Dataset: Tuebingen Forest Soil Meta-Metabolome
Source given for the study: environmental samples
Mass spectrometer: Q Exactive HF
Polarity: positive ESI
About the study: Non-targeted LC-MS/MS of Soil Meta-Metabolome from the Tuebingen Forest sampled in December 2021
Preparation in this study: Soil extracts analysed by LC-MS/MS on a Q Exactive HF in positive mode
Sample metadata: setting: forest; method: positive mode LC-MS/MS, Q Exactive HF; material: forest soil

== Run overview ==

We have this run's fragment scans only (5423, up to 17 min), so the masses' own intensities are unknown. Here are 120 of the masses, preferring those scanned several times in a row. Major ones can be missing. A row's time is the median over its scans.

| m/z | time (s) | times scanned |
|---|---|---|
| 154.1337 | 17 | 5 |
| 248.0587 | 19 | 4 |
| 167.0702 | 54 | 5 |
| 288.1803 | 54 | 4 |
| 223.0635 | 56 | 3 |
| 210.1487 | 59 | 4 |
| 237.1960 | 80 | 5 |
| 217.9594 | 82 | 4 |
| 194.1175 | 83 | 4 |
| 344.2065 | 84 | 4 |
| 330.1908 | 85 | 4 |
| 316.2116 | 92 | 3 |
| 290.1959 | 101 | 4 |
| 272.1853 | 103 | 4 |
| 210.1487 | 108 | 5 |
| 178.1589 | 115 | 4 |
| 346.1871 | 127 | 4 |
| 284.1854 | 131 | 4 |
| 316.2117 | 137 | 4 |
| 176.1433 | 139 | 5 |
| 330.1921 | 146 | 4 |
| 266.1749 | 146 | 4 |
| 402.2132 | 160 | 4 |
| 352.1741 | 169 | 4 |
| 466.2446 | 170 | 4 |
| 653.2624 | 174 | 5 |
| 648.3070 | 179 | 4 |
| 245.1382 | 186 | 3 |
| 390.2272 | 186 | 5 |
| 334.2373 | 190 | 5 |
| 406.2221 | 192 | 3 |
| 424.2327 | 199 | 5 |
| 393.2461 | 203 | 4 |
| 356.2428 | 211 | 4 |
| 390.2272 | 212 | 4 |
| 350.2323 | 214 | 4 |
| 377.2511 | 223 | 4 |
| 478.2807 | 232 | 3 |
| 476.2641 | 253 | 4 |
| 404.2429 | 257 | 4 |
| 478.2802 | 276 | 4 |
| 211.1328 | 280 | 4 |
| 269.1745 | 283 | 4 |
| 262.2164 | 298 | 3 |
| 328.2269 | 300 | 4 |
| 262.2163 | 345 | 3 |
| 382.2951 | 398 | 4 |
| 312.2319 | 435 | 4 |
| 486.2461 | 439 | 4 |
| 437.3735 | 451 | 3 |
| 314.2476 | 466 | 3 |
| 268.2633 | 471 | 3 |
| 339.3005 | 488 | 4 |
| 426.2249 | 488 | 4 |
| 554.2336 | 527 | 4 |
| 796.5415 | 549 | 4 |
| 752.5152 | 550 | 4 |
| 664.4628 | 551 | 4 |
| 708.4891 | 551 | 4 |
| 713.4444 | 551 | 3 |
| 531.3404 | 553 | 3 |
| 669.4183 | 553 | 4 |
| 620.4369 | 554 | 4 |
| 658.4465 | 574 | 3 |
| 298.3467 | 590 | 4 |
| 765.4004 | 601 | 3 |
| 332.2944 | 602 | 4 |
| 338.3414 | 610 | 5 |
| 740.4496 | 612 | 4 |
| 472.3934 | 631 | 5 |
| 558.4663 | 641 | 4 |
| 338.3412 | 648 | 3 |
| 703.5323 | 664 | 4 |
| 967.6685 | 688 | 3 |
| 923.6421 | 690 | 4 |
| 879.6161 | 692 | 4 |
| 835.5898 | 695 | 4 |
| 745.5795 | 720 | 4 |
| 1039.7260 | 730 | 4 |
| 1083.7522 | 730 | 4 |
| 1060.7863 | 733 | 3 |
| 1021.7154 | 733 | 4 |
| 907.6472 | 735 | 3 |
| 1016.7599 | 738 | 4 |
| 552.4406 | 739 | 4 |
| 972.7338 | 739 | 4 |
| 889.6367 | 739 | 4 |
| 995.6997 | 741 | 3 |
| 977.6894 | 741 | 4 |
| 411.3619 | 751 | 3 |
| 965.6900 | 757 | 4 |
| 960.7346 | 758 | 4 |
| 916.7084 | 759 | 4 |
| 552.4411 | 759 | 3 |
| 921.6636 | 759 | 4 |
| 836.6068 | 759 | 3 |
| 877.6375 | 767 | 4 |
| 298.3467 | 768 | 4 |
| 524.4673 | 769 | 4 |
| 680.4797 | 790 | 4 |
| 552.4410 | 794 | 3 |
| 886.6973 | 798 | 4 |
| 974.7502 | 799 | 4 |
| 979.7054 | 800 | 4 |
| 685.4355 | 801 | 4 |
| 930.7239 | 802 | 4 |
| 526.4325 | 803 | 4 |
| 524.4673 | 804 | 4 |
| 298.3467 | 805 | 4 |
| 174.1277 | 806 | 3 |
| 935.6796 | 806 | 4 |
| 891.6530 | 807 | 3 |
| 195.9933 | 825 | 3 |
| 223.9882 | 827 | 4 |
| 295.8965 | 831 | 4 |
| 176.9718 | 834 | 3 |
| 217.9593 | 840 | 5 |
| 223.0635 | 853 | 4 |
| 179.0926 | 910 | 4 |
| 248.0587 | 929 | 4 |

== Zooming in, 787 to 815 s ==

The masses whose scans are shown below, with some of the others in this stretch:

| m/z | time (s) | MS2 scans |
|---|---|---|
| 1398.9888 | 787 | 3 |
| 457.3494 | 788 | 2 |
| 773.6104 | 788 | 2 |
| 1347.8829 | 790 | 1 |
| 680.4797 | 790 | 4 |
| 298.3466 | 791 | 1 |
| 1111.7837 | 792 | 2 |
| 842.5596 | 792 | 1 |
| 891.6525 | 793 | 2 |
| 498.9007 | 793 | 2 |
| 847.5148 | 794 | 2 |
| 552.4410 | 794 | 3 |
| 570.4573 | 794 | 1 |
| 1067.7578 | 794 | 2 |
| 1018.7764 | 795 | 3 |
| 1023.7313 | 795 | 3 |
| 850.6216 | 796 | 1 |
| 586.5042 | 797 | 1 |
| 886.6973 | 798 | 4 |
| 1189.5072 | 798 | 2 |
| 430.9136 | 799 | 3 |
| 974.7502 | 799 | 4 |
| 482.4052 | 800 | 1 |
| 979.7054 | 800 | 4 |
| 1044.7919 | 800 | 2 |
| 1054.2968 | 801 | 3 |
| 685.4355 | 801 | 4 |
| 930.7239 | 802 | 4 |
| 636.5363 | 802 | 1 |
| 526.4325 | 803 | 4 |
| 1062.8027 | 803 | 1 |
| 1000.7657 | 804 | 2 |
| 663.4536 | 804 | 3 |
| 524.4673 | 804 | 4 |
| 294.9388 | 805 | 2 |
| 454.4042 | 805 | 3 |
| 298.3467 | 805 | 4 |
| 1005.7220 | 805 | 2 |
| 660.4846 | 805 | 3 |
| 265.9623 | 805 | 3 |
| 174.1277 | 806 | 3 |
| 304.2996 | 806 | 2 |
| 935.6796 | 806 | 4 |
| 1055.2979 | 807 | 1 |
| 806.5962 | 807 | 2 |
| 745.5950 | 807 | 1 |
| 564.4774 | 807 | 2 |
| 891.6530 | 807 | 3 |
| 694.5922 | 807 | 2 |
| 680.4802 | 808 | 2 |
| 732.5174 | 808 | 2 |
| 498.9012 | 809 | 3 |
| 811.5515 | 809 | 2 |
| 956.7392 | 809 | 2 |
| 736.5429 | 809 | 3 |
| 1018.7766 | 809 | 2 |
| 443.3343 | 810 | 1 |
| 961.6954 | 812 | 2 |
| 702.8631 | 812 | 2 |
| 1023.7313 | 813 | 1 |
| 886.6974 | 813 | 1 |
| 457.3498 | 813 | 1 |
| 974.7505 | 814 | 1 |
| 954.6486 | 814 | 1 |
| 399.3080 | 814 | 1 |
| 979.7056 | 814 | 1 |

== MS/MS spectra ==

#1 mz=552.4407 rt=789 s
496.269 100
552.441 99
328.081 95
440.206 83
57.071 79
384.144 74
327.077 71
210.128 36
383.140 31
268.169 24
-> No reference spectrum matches. Formula: undetermined.

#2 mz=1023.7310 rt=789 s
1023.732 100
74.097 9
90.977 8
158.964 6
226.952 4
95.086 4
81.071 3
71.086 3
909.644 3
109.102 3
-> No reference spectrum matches. Formula: undetermined. Small ions: 109.102 C8H13+, 95.086 C7H11+, 74.097 C4H12N+.

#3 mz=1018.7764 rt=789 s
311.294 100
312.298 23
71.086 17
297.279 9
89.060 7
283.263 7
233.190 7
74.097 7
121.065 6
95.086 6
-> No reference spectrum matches. Formula: undetermined. Small ions: 121.065 C8H9O+, 95.086 C7H11+, 89.060 C4H9O2+.

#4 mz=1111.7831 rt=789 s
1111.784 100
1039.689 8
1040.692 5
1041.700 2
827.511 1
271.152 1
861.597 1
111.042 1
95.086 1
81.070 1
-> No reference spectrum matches. Formula: undetermined. Small ions: 95.086 C7H11+, 81.070 C6H9+.

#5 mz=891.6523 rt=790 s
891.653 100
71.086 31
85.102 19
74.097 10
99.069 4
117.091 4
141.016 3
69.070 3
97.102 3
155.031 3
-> [M+Na]+ of C50H92O11; a weak lead is CCCCCCCCCCCCCCCCCC(=O)OCCOCCOCCOCCOCCOCCOCCOCCOCCOc1ccc(CCCCCCCC)cc1 or something close to it. Another ion of the same compound would help confirm this. Estimated probability 0.67.

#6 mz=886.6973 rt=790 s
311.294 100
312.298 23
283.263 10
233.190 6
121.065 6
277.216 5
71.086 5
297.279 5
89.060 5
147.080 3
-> [M+NH4]+ of C50H92O11; a weak lead is CCCCCCCCCCCCCCCCCC(=O)OCCOCCOCCOCCOCCOCCOCCOCCOCCOc1ccc(CCCCCCCC)cc1 or something close to it. Estimated probability 0.51.
Ranked candidates for C50H92O11 [M+NH4]+: CCCCCCCCCCCCCCCCCC(=O)OCCOCCOCCOCCOCCOCCOCCOCCOCCOc1ccc(CCCCCCCC)cc1: 42% | other: 58%

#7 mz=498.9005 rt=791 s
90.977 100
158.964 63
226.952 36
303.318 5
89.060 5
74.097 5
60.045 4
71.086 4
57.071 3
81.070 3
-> Likely salt cluster ion. Estimated probability 0.96.

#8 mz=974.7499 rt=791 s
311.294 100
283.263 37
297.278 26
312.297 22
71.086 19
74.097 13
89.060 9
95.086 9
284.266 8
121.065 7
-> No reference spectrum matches. Formula: undetermined. Small ions: 121.065 C8H9O+, 95.086 C7H11+, 89.060 C4H9O2+, 74.097 C4H12N+, 71.086 C5H11+.

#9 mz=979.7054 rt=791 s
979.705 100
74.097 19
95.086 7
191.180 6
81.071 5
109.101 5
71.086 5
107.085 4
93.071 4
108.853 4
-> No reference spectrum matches. Formula: undetermined. Small ions: 109.101 C8H13+, 107.085 C8H11+, 95.086 C7H11+.

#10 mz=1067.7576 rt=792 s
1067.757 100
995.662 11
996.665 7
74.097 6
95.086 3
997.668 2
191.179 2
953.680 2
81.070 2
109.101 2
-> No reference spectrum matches. Formula: undetermined. Small ions: 109.101 C8H13+, 95.086 C7H11+, 81.070 C6H9+, 74.097 C4H12N+.

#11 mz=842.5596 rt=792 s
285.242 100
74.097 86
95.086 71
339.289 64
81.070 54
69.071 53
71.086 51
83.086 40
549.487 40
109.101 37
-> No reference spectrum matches. Formula: undetermined. Small ions: 109.101 C8H13+, 95.086 C7H11+, 83.086 C6H11+, 81.070 C6H9+.

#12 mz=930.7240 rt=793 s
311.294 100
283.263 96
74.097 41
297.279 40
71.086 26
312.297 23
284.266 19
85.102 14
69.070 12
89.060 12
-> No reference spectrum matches. Formula: undetermined. Small ions: 85.102 C6H13+, 74.097 C4H12N+.

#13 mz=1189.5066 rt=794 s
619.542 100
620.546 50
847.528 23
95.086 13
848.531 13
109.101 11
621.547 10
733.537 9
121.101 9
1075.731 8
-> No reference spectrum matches. Formula: undetermined. Small ions: 109.101 C8H13+, 95.086 C7H11+.

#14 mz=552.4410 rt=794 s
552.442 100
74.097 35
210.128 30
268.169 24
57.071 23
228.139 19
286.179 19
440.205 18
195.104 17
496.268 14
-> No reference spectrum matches. Formula: undetermined. Small ions: 74.097 C4H12N+.

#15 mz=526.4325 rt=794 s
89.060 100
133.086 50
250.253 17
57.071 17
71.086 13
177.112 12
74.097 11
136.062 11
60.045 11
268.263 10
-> Best ion formula, uncertain: C27H60NO8+. Estimated probability 0.62.
Ranked candidates for C27H56O8 [M+NH4]+: CCCCCCCCCCCCCOCCOCCOCCOCCOCCOCCOCCO: 24% | CC(C)CCCCCCCCCCOCCOCCOCCOCCOCCOCCOCCO: 3% | CCCCCCCCCCCC(C)OCCOCCOCCOCCOCCOCCOCCO (in silico): 3% | other: 70%

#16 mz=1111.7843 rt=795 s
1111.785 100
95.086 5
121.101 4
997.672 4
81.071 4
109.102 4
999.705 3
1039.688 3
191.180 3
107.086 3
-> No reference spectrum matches. Formula: undetermined. Small ions: 109.102 C8H13+, 107.086 C8H11+, 95.086 C7H11+.

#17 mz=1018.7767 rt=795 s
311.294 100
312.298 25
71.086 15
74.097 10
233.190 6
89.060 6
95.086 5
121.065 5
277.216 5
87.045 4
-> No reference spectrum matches. Formula: undetermined. Small ions: 89.060 C4H9O2+, 74.097 C4H12N+.

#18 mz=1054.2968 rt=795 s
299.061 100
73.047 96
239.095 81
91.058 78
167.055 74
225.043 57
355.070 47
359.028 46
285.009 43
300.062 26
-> Likely siloxane background ion. Estimated probability 0.95.

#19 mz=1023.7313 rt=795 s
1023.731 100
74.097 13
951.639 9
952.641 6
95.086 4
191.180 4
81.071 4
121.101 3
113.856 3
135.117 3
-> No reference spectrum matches. Formula: undetermined. Small ions: 95.086 C7H11+.

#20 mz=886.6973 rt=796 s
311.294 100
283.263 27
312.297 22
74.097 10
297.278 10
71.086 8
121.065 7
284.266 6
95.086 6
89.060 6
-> [M+NH4]+ of C50H92O11; a weak lead is CCCCCCCCCCCCCCCCCC(=O)OCCOCCOCCOCCOCCOCCOCCOCCOCCOc1ccc(CCCCCCCC)cc1 or something close to it. Estimated probability 0.51.
Ranked candidates for C50H92O11 [M+NH4]+: CCCCCCCCCCCCCCCCCC(=O)OCCOCCOCCOCCOCCOCCOCCOCCOCCOc1ccc(CCCCCCCC)cc1: 41% | other: 59%

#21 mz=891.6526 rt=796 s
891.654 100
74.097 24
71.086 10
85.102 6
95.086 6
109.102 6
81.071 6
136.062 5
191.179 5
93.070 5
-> Best ion formula, uncertain: C50H92NaO11+. Another ion of the same compound would help confirm this. Estimated probability 0.81.

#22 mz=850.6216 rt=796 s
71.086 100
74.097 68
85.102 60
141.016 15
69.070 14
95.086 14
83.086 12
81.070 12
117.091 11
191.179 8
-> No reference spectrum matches. Formula: undetermined. Small ions: 95.086 C7H11+, 85.102 C6H13+, 83.086 C6H11+, 74.097 C4H12N+, 69.070 C5H9+.

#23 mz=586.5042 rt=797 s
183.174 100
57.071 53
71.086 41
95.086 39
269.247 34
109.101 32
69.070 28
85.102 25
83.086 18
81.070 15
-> Best ion formula, uncertain: C34H68NO6+.

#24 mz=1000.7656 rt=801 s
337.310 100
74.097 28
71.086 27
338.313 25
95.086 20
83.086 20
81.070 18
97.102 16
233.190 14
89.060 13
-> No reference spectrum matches. Formula: undetermined. Small ions: 97.102 C7H13+, 95.086 C7H11+, 89.060 C4H9O2+, 83.086 C6H11+, 81.070 C6H9+.

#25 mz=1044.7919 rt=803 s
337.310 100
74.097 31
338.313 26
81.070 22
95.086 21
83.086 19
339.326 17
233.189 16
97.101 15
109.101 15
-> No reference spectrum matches. Formula: undetermined. Small ions: 97.101 C7H13+, 95.086 C7H11+, 83.086 C6H11+, 81.070 C6H9+, 74.097 C4H12N+.

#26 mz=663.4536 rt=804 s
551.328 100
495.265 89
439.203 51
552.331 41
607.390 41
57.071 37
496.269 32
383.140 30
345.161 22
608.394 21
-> Level 2: Tris(2,4-di-tert-butylphenyl)phosphate | C42H63O4P | [M+H]+ | c1(C(C)(C)C)ccc(OP(=O)(Oc2ccc(C(C)(C)C)cc2C(C)(C)C)Oc2ccc(C(C)(C)C)cc2C(C)(C)C)c(C(C)(C)C)c1 Isomers are not excluded. Belongs to Organic phosphoric acids and derivatives.

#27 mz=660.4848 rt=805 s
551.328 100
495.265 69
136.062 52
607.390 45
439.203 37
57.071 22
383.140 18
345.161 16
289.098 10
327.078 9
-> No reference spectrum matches. Formula: undetermined.

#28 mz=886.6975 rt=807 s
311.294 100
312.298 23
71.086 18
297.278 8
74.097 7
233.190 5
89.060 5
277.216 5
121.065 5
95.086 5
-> [M+NH4]+ of C50H92O11; a weak lead is CCCCCCCCCCCCCCCCCC(=O)OCCOCCOCCOCCOCCOCCOCCOCCOCCOc1ccc(CCCCCCCC)cc1 or something close to it. Estimated probability 0.51.
Ranked candidates for C50H92O11 [M+NH4]+: CCCCCCCCCCCCCCCCCC(=O)OCCOCCOCCOCCOCCOCCOCCOCCOCCOc1ccc(CCCCCCCC)cc1: 42% | other: 58%

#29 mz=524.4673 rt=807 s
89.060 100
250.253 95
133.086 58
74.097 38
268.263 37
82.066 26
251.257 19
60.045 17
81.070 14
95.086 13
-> Likely the lipid Cer 32:2;O3 (C32H61NO4, [M+H]+). Estimated probability 0.78.

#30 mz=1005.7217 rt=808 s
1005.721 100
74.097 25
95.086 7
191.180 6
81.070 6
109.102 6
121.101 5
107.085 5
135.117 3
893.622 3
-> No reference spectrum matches. Formula: undetermined. Small ions: 109.102 C8H13+, 107.085 C8H11+, 95.086 C7H11+, 81.070 C6H9+, 74.097 C4H12N+.

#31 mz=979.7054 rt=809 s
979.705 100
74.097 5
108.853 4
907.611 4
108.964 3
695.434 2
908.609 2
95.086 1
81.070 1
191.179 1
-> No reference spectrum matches. Formula: undetermined. Small ions: 95.086 C7H11+, 81.070 C6H9+.

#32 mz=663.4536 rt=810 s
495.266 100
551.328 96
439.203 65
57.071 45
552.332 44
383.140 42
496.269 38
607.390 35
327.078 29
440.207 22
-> Likely Tris(2,4-di-tert-butylphenyl)phosphate, CC(C)(C)c1ccc(OP(=O)(Oc2ccc(C(C)(C)C)cc2C(C)(C)C)Oc2ccc(C(C)(C)C)cc2C(C)(C)C)c(C(C)(C)C)c1 (C42H63O4P, [M+H]+). Estimated probability 0.81. Likely class: Organic phosphoric acids and derivatives.
Ranked candidates for C42H63O4P [M+H]+: Tris(2,4-di-tert-butylphenyl)phosphate, CC(C)(C)c1ccc(OP(=O)(Oc2ccc(C(C)(C)C)cc2C(C)(C)C)Oc2ccc(C(C)(C)C)cc2C(C)(C)C)c(C(C)(C)C)c1: 81% | other: 19%

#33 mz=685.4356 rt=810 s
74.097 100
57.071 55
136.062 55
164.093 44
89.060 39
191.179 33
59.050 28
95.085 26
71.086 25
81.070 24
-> Best ion formula, uncertain: C42H63NaO4P+. Another ion of the same compound would help confirm this. Estimated probability 0.86.

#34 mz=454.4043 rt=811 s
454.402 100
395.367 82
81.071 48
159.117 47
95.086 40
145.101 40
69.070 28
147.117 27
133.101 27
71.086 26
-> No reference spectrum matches. Formula: undetermined. Small ions: 95.086 C7H11+.

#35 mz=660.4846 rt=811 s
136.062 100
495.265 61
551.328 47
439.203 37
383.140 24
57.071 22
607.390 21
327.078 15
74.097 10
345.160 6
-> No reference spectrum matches. Formula: undetermined. Small ions: 74.097 C4H12N+.

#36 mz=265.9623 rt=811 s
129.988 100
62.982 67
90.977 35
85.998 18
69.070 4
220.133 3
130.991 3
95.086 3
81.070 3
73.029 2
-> Likely inorganic or metal-containing ion. Estimated probability 0.80.

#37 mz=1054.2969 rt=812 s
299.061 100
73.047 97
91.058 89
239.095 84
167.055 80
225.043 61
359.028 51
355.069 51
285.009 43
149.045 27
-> Likely siloxane background ion. Estimated probability 0.95.

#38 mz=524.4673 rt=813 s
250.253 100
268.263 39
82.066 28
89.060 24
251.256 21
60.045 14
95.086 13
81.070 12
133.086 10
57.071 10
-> Likely the lipid Cer 32:2;O3 (C32H61NO4, [M+H]+). Estimated probability 0.78.

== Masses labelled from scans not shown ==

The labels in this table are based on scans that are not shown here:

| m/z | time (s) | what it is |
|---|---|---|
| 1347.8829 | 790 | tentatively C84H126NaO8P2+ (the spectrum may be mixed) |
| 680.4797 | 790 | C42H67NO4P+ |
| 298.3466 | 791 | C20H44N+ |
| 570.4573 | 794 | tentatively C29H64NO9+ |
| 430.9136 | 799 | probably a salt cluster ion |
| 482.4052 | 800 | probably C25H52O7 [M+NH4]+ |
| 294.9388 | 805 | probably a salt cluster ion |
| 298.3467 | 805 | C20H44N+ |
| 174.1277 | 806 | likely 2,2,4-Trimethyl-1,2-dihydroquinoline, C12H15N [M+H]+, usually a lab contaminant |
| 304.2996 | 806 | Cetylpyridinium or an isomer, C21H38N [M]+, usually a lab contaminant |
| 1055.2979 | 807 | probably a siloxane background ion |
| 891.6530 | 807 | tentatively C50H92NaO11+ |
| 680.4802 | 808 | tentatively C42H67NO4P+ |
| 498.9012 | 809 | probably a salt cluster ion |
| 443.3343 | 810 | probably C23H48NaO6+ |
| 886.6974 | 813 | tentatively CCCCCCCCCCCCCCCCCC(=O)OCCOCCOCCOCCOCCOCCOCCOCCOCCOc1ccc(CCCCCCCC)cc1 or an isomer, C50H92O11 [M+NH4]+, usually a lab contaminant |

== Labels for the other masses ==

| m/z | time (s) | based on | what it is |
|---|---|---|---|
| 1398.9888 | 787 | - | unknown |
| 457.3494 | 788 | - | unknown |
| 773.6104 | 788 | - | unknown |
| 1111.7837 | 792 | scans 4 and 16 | unknown |
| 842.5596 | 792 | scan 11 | unknown |
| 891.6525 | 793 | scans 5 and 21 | tentatively CCCCCCCCCCCCCCCCCC(=O)OCCOCCOCCOCCOCCOCCOCCOCCOCCOc1ccc(CCCCCCCC)cc1 or an isomer, C50H92O11 [M+Na]+, usually a lab contaminant |
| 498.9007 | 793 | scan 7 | probably a salt cluster ion |
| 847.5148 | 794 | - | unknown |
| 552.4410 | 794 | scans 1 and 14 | unknown |
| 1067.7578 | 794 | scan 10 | unknown |
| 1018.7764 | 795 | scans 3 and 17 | unknown |
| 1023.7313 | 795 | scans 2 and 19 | unknown |
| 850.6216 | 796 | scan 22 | unknown |
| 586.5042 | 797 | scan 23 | tentatively C34H68NO6+ |
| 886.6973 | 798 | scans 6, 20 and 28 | tentatively CCCCCCCCCCCCCCCCCC(=O)OCCOCCOCCOCCOCCOCCOCCOCCOCCOc1ccc(CCCCCCCC)cc1 or an isomer, C50H92O11 [M+NH4]+, usually a lab contaminant |
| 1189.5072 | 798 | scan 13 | unknown |
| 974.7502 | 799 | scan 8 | unknown |
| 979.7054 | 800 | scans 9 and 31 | unknown |
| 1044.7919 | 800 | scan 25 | unknown |
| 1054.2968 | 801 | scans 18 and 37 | probably a siloxane background ion |
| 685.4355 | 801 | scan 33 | tentatively C42H63NaO4P+ |
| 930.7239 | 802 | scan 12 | unknown |
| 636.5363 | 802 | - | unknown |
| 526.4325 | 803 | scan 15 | tentatively C27H60NO8+ |
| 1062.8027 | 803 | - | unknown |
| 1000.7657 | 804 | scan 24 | unknown |
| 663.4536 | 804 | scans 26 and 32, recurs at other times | putatively Tris(2,4-di-tert-butylphenyl)phosphate, C42H63O4P [M+H]+, usually a lab contaminant (perhaps background, or a peak's tail) |
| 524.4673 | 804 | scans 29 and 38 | likely Cer 32:2;O3, C32H61NO4 [M+H]+ |
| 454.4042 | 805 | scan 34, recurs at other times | unknown (perhaps background, or a peak's tail) |
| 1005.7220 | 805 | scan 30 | unknown |
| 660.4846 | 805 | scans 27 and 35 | unknown |
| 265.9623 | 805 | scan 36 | probably an inorganic or metal-containing ion |
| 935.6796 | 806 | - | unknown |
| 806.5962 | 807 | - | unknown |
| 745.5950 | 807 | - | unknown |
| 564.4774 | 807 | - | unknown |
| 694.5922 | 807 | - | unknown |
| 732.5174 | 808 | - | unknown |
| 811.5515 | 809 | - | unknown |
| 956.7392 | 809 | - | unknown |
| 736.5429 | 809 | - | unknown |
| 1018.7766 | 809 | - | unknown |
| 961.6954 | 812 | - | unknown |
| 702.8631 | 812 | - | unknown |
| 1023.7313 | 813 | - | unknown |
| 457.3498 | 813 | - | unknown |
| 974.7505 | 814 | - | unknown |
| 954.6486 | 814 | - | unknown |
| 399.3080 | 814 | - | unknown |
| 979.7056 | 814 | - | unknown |